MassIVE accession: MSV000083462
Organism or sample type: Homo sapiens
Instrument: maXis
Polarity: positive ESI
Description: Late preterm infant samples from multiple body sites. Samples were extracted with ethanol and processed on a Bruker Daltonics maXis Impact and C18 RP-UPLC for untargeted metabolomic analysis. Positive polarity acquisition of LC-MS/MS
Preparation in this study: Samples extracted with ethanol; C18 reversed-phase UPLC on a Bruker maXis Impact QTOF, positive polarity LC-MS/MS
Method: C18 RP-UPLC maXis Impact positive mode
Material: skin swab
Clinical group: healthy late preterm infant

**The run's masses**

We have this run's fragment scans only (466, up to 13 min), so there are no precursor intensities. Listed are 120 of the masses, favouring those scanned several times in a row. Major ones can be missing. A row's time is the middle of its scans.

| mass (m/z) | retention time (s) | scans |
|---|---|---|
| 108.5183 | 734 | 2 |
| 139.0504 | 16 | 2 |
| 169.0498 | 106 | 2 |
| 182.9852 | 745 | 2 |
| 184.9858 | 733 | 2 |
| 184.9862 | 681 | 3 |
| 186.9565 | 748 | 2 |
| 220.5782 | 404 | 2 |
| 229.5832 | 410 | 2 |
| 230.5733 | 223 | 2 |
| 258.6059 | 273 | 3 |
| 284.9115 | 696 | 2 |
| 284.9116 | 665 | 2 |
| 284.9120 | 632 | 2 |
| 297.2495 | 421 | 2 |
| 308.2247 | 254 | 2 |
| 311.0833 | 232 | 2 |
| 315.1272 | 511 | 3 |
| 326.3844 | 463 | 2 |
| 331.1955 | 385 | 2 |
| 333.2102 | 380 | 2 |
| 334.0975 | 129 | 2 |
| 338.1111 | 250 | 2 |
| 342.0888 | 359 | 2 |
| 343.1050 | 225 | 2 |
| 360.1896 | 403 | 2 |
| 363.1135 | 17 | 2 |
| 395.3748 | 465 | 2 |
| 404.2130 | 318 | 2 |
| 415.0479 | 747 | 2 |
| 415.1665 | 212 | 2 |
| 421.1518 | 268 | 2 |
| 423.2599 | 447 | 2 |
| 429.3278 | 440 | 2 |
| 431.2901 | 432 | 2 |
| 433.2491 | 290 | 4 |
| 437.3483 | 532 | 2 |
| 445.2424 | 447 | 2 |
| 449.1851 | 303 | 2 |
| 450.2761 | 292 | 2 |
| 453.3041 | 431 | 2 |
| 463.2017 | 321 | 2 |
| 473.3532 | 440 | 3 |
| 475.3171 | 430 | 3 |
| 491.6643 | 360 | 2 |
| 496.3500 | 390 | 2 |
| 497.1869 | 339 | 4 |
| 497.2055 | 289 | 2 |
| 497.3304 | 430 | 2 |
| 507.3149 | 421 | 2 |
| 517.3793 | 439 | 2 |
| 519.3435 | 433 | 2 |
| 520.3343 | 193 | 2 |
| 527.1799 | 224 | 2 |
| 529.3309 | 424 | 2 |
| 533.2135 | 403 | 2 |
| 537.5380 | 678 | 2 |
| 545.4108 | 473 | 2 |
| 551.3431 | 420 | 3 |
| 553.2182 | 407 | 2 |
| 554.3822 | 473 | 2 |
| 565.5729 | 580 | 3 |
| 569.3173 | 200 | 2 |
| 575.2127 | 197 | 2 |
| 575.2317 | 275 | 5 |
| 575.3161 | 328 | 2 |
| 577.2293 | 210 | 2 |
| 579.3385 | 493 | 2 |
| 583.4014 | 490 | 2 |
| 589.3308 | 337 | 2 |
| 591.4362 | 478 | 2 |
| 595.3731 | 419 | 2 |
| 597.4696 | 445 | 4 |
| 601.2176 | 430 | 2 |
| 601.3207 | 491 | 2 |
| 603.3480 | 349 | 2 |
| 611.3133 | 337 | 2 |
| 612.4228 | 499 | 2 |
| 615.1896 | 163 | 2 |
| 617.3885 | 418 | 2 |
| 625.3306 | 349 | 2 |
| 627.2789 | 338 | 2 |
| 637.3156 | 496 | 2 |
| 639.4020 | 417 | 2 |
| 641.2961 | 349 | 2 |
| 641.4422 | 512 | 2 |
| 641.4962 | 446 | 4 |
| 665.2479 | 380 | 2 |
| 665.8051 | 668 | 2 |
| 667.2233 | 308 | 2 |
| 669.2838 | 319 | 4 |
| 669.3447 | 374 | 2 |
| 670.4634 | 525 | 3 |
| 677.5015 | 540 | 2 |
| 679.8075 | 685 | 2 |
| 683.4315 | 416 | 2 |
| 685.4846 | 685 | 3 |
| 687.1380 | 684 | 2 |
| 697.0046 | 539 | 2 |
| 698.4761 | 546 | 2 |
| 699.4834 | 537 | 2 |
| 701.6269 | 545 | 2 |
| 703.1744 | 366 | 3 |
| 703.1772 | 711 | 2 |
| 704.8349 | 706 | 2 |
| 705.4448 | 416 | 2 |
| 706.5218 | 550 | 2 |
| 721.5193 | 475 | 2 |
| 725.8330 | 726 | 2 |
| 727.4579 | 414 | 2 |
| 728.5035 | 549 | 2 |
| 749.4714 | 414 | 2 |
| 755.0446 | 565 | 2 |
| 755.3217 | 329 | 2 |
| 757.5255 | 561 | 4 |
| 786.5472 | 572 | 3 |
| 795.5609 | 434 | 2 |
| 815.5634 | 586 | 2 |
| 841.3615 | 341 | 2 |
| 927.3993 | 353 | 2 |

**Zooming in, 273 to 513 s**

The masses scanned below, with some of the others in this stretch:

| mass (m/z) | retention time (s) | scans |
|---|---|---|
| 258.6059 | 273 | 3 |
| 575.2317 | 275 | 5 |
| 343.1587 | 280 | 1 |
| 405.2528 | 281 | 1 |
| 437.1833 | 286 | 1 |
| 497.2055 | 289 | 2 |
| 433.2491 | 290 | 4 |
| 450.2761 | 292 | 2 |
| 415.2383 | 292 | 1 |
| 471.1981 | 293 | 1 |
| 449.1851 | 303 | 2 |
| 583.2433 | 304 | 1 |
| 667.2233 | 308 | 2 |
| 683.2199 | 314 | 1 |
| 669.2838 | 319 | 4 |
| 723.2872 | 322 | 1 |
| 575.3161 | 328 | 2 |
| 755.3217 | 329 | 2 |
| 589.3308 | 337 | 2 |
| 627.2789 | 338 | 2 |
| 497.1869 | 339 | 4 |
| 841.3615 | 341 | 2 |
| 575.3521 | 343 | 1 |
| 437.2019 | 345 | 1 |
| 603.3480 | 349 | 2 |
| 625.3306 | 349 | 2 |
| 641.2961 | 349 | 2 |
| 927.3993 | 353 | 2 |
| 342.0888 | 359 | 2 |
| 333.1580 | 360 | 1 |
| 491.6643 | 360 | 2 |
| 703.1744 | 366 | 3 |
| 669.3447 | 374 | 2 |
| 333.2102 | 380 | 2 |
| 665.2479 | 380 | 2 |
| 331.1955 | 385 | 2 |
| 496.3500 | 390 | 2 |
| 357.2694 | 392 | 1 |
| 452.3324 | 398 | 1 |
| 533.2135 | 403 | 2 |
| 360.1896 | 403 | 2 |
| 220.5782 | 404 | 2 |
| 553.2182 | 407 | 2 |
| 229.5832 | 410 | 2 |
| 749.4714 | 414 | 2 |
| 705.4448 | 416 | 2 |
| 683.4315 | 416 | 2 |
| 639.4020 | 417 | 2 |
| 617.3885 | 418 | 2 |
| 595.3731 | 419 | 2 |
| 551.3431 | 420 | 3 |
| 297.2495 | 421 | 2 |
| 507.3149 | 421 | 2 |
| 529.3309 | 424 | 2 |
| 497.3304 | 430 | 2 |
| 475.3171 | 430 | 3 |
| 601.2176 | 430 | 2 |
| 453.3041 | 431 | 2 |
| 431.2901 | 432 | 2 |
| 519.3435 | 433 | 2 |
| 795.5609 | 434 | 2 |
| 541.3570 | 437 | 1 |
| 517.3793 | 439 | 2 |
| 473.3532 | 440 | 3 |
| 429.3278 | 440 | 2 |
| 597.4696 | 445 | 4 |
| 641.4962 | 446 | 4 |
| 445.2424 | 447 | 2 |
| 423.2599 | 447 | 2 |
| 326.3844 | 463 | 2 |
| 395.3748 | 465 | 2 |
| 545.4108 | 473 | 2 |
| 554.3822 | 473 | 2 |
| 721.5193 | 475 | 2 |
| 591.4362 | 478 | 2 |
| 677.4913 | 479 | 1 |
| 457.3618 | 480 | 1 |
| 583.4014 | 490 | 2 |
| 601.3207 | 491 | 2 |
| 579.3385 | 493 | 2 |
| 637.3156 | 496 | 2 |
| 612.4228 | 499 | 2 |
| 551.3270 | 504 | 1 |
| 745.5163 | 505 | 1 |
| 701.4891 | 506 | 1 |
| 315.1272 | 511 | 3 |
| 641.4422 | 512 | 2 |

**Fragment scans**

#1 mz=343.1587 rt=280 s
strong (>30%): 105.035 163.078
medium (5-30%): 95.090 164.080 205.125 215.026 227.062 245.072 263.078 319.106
Ion formula C20H23O5+; adduct and structure open. A better scan would help confirm this. Some main peaks are unassigned, so the spectrum may be mixed.

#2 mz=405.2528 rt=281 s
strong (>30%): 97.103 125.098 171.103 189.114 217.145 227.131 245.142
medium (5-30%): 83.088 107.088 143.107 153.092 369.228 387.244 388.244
Mass differences fit H2O to 387.244. Ion formula probably C20H37O8+.

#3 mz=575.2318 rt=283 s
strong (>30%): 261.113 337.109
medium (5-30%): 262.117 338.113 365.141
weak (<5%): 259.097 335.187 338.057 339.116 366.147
Ion formula probably C31H36NaO9+. A better scan would help confirm this. Confidence 0.71.

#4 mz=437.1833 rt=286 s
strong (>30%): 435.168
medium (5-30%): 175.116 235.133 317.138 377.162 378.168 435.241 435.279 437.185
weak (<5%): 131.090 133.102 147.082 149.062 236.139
Mass differences fit C2H4O2 to 377.162. Ion formula probably C20H30NaO9+. A better scan would help confirm this. Some main peaks are unassigned, so the spectrum may be mixed.

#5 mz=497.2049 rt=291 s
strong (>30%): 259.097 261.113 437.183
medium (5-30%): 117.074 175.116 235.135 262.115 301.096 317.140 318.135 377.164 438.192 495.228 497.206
Mass differences fit C2H4O2 to 437.183, C6H12O6 to 317.140. Ion formula probably C22H34NaO11+. A better scan would help confirm this. Confidence 0.68.

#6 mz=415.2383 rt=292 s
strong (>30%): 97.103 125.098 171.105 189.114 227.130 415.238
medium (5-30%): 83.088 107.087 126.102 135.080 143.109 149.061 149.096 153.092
Ion formula probably C21H35O8+. Confidence 0.67.

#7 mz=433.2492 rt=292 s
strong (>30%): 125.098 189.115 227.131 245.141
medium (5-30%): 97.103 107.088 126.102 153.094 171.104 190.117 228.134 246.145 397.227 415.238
Mass differences fit H2O to 415.238, 2 H2O to 397.227. Ion formula probably C21H37O9+. A better scan would help confirm this. Some main peaks are unassigned, so the spectrum may be mixed.

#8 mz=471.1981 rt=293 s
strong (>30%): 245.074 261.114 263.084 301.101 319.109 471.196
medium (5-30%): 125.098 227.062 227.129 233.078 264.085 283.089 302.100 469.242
Ion formula probably C24H32NaO8+. A better scan would help confirm this. Some main peaks are unassigned, so the spectrum may be mixed.

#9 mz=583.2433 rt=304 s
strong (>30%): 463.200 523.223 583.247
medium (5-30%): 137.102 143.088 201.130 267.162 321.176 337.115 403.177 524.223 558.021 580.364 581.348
Mass differences fit C2H4O2 to 523.223, C6H12O6 to 403.177. Ion formula probably C28H39O13+. A better scan would help confirm this. Confidence 0.78.

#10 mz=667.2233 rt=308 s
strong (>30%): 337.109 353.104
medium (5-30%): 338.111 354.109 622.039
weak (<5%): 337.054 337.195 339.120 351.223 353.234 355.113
Ranked ion formulas (unconfirmed): C31H39O16+ 0.58. If right, neutral C31H38O16, [M+H]+. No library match.

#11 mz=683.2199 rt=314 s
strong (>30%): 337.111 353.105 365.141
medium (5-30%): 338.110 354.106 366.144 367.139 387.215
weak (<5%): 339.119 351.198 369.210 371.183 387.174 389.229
Ranked ion formulas (unconfirmed): C31H39O17+ 0.59. If right, neutral C31H38O17, [M+H]+. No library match.

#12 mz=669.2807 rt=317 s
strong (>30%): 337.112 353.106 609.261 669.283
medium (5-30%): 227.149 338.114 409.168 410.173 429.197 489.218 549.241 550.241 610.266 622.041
Mass differences fit C2H4O2 to 609.261, C6H12O6 to 489.218. No formula scored well. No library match.

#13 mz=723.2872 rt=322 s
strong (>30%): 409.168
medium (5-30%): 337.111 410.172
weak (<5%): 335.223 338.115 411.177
Ranked ion formulas (unconfirmed): C35H47O16+ 0.31. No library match.

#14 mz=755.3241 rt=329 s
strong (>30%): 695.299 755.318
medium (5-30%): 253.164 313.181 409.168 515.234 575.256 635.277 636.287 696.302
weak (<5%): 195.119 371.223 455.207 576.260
Mass differences fit C2H4O2 to 695.299, C6H12O6 to 575.256. No formula scored well. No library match.

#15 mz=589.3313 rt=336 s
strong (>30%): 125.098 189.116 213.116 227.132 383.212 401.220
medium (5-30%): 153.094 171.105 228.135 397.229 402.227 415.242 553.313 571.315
Mass differences fit 2 H2O to 553.313. Small ions: 125.098 C8H13O+. No formula scored well. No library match.

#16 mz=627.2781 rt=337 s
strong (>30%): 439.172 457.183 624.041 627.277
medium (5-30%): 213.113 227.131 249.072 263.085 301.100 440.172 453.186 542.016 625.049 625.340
Ion formula probably C29H48KO12+. Another ion of the same compound would help confirm this. Confidence 0.64.

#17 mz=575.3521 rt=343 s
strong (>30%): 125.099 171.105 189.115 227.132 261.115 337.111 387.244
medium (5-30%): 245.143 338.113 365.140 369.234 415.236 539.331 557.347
Mass differences fit H2O to 557.347, 2 H2O to 539.331. No formula scored well. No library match.

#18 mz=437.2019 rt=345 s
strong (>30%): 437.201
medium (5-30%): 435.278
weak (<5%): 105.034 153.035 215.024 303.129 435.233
Ion formula probably C23H30N2NaO5+. Another ion of the same compound would help confirm this.

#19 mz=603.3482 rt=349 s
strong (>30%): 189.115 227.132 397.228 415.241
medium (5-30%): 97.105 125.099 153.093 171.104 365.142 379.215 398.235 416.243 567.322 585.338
Mass differences fit H2O to 585.338. Ranked ion formulas (unconfirmed): C36H47N2O6+ 0.16. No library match.

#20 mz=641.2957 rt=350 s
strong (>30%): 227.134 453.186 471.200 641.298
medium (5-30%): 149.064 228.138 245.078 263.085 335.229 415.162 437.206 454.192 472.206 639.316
Ion formula probably C30H50KO12+. Another ion of the same compound would help confirm this. Confidence 0.51.

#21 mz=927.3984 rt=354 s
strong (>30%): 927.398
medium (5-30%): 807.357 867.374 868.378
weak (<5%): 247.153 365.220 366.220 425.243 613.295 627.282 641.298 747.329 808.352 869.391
Mass differences fit C2H4O2 to 867.374, C6H12O6 to 747.329. No formula scored well. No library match.

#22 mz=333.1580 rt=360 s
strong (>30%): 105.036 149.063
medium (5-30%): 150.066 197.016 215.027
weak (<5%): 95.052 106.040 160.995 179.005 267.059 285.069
Ion formula probably C16H21N4O4+. The call may need more than this one scan. Some main peaks are unassigned, so the spectrum may be mixed.

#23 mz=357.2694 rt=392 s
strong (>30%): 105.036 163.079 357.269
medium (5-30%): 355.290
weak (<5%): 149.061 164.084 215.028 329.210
Ranked ion formulas (unconfirmed): C18H37N4OS+ 0.35. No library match.

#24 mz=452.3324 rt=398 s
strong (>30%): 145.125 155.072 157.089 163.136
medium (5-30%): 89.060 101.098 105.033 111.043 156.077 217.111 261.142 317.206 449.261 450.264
Ion formula probably C28H42N3O2+. Confidence 0.56.

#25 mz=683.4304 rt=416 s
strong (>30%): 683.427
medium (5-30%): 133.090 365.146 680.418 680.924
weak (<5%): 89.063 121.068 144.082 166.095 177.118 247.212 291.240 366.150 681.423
Ion formula probably C35H64NaO11+. A better scan would help confirm this.

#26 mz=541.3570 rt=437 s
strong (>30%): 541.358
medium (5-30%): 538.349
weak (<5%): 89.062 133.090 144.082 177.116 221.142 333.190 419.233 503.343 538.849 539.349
Ion formula probably C26H53O11+. The call may need more than this one scan.

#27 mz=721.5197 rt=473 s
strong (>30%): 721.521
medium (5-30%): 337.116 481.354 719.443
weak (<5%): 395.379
Ion formula probably C40H74NaO9+. Another ion of the same compound would help confirm this.

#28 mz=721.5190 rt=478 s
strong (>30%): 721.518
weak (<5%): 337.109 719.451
Ion formula probably C40H74NaO9+. Another ion of the same compound would help confirm this.

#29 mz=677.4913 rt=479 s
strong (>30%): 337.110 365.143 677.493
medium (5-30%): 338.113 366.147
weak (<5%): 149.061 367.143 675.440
Ion formula probably C38H70NaO8+. Another ion of the same compound would help confirm this. Some main peaks are unassigned, so the spectrum may be mixed.

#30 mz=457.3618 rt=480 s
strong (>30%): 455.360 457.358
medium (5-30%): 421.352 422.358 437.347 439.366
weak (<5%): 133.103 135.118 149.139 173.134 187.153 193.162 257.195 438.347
Ion formula probably C30H47O3+. The selected precursor is its M+2 isotope peak.

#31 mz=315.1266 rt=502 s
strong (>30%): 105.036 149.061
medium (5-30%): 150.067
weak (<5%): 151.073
[M+H]+ of C18H18O5; probably Diethylene glycol dibenzoate, O=C(OCCOCCOC(=O)c1ccccc1)c1ccccc1 or a near isomer. Confidence 0.89.
Ranked candidates for C18H18O5 [M+H]+:
- Diethylene glycol dibenzoate, O=C(OCCOCCOC(=O)c1ccccc1)c1ccccc1, p=0.45
- none of these, p=0.55

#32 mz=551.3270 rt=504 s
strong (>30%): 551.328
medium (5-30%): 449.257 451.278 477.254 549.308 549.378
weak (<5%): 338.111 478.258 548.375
Ion formula probably C33H44FN2O4+. A better scan would help confirm this. Confidence 0.73.
Ranked candidates for C33H43FN2O4 [M+H]+:
- Cc1nc2c(cc(C3CCC(C)(C)CC3)n2C)c(-c2cc(F)c3c(c2C)CCCO3)c1C(OC(C)(C)C)C(=O)O, p=0.27
- none of these, p=0.73

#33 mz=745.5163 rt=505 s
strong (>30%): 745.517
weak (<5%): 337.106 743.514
Ion formula probably C38H74NaO12+. Another ion of the same compound would help confirm this. Confidence 0.69.

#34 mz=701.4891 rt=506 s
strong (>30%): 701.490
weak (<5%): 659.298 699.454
Ion formula probably C36H70NaO11+. A better scan would help confirm this.

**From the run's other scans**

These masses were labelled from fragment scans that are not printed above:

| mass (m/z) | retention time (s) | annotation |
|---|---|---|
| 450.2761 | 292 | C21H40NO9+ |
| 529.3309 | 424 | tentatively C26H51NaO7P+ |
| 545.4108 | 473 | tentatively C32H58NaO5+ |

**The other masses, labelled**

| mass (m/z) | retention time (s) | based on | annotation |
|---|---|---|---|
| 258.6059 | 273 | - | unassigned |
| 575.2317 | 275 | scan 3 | tentatively C31H36NaO9+ |
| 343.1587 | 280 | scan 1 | probably C20H23O5+ (the spectrum may be mixed) |
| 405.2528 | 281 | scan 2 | tentatively C20H37O8+ |
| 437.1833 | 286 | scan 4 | tentatively C20H30NaO9+ (the spectrum may be mixed) |
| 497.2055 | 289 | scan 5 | tentatively C22H34NaO11+ |
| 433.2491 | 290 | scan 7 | tentatively C21H37O9+ (the spectrum may be mixed) |
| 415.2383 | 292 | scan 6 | tentatively C21H35O8+ |
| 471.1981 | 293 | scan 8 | tentatively C24H32NaO8+ (the spectrum may be mixed) |
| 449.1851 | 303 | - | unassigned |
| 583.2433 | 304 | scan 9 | tentatively C28H39O13+ |
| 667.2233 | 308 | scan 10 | unassigned |
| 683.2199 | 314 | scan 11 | unassigned |
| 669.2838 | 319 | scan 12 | unassigned |
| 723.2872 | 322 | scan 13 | unassigned |
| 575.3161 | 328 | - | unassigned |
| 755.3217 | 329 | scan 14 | unassigned |
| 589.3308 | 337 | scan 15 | unassigned |
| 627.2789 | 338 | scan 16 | tentatively C29H48KO12+ |
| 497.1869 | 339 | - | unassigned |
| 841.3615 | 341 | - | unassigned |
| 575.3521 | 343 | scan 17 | unassigned |
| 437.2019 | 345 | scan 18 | tentatively C23H30N2NaO5+ |
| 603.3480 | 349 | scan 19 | unassigned |
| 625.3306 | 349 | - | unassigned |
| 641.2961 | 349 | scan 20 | tentatively C30H50KO12+ |
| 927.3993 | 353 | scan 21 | unassigned |
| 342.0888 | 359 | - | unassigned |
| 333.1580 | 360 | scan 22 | tentatively C16H21N4O4+ (the spectrum may be mixed) |
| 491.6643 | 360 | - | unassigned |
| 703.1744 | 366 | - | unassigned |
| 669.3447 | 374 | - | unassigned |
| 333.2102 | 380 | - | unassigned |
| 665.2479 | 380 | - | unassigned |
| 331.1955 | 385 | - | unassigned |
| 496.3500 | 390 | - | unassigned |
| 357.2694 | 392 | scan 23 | unassigned |
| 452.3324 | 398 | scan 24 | tentatively C28H42N3O2+ |
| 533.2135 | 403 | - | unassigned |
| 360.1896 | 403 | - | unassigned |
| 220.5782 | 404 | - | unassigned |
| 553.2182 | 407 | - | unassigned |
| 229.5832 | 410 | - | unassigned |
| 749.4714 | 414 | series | probably a PEG-type polymer or detergent, one of a series 44.026 Da apart in neutral mass |
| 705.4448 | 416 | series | probably a PEG-type polymer or detergent, one of a series 44.026 Da apart in neutral mass |
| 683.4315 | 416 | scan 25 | tentatively C35H64NaO11+, in a PEG-type series, so probably a contaminant |
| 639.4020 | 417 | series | probably a PEG-type polymer or detergent, one of a series 44.026 Da apart in neutral mass |
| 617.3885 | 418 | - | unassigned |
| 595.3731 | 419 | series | probably a PEG-type polymer or detergent, one of a series 44.026 Da apart in neutral mass |
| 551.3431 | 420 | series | probably a PEG-type polymer or detergent, one of a series 44.026 Da apart in neutral mass |
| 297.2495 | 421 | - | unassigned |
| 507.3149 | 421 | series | probably a PEG-type polymer or detergent, one of a series 44.026 Da apart in neutral mass |
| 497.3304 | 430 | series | probably a PEG-type polymer or detergent, one of a series 44.026 Da apart in neutral mass |
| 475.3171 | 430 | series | probably a PEG-type polymer or detergent, one of a series 44.026 Da apart in neutral mass |
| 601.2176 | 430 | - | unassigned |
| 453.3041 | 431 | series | probably a PEG-type polymer or detergent, one of a series 44.026 Da apart in neutral mass |
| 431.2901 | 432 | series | probably a PEG-type polymer or detergent, one of a series 44.026 Da apart in neutral mass |
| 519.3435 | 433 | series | probably a PEG-type polymer or detergent, one of a series 44.026 Da apart in neutral mass |
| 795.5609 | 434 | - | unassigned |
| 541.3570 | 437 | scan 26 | tentatively C26H53O11+, in a PEG-type series, so probably a contaminant |
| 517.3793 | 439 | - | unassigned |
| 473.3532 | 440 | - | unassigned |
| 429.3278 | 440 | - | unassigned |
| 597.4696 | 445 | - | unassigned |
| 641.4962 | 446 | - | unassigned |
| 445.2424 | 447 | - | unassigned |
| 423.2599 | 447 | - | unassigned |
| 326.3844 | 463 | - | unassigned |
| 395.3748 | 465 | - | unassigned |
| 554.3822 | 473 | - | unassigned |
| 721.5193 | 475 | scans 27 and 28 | tentatively C40H74NaO9+ |
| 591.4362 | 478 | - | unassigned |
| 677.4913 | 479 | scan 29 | tentatively C38H70NaO8+ (the spectrum may be mixed) |
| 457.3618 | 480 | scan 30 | perhaps an isotope peak of C30H47O3+ |
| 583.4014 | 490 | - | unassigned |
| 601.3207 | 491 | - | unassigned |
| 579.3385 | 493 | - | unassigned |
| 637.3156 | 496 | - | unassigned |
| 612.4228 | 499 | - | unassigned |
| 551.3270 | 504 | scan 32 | tentatively C33H44FN2O4+ |
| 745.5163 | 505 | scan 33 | tentatively C38H74NaO12+ |
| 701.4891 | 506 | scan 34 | tentatively C36H70NaO11+ |
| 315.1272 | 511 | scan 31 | likely Diethylene glycol dibenzoate or an isomer, C18H18O5 [M+H]+, usually a lab contaminant |
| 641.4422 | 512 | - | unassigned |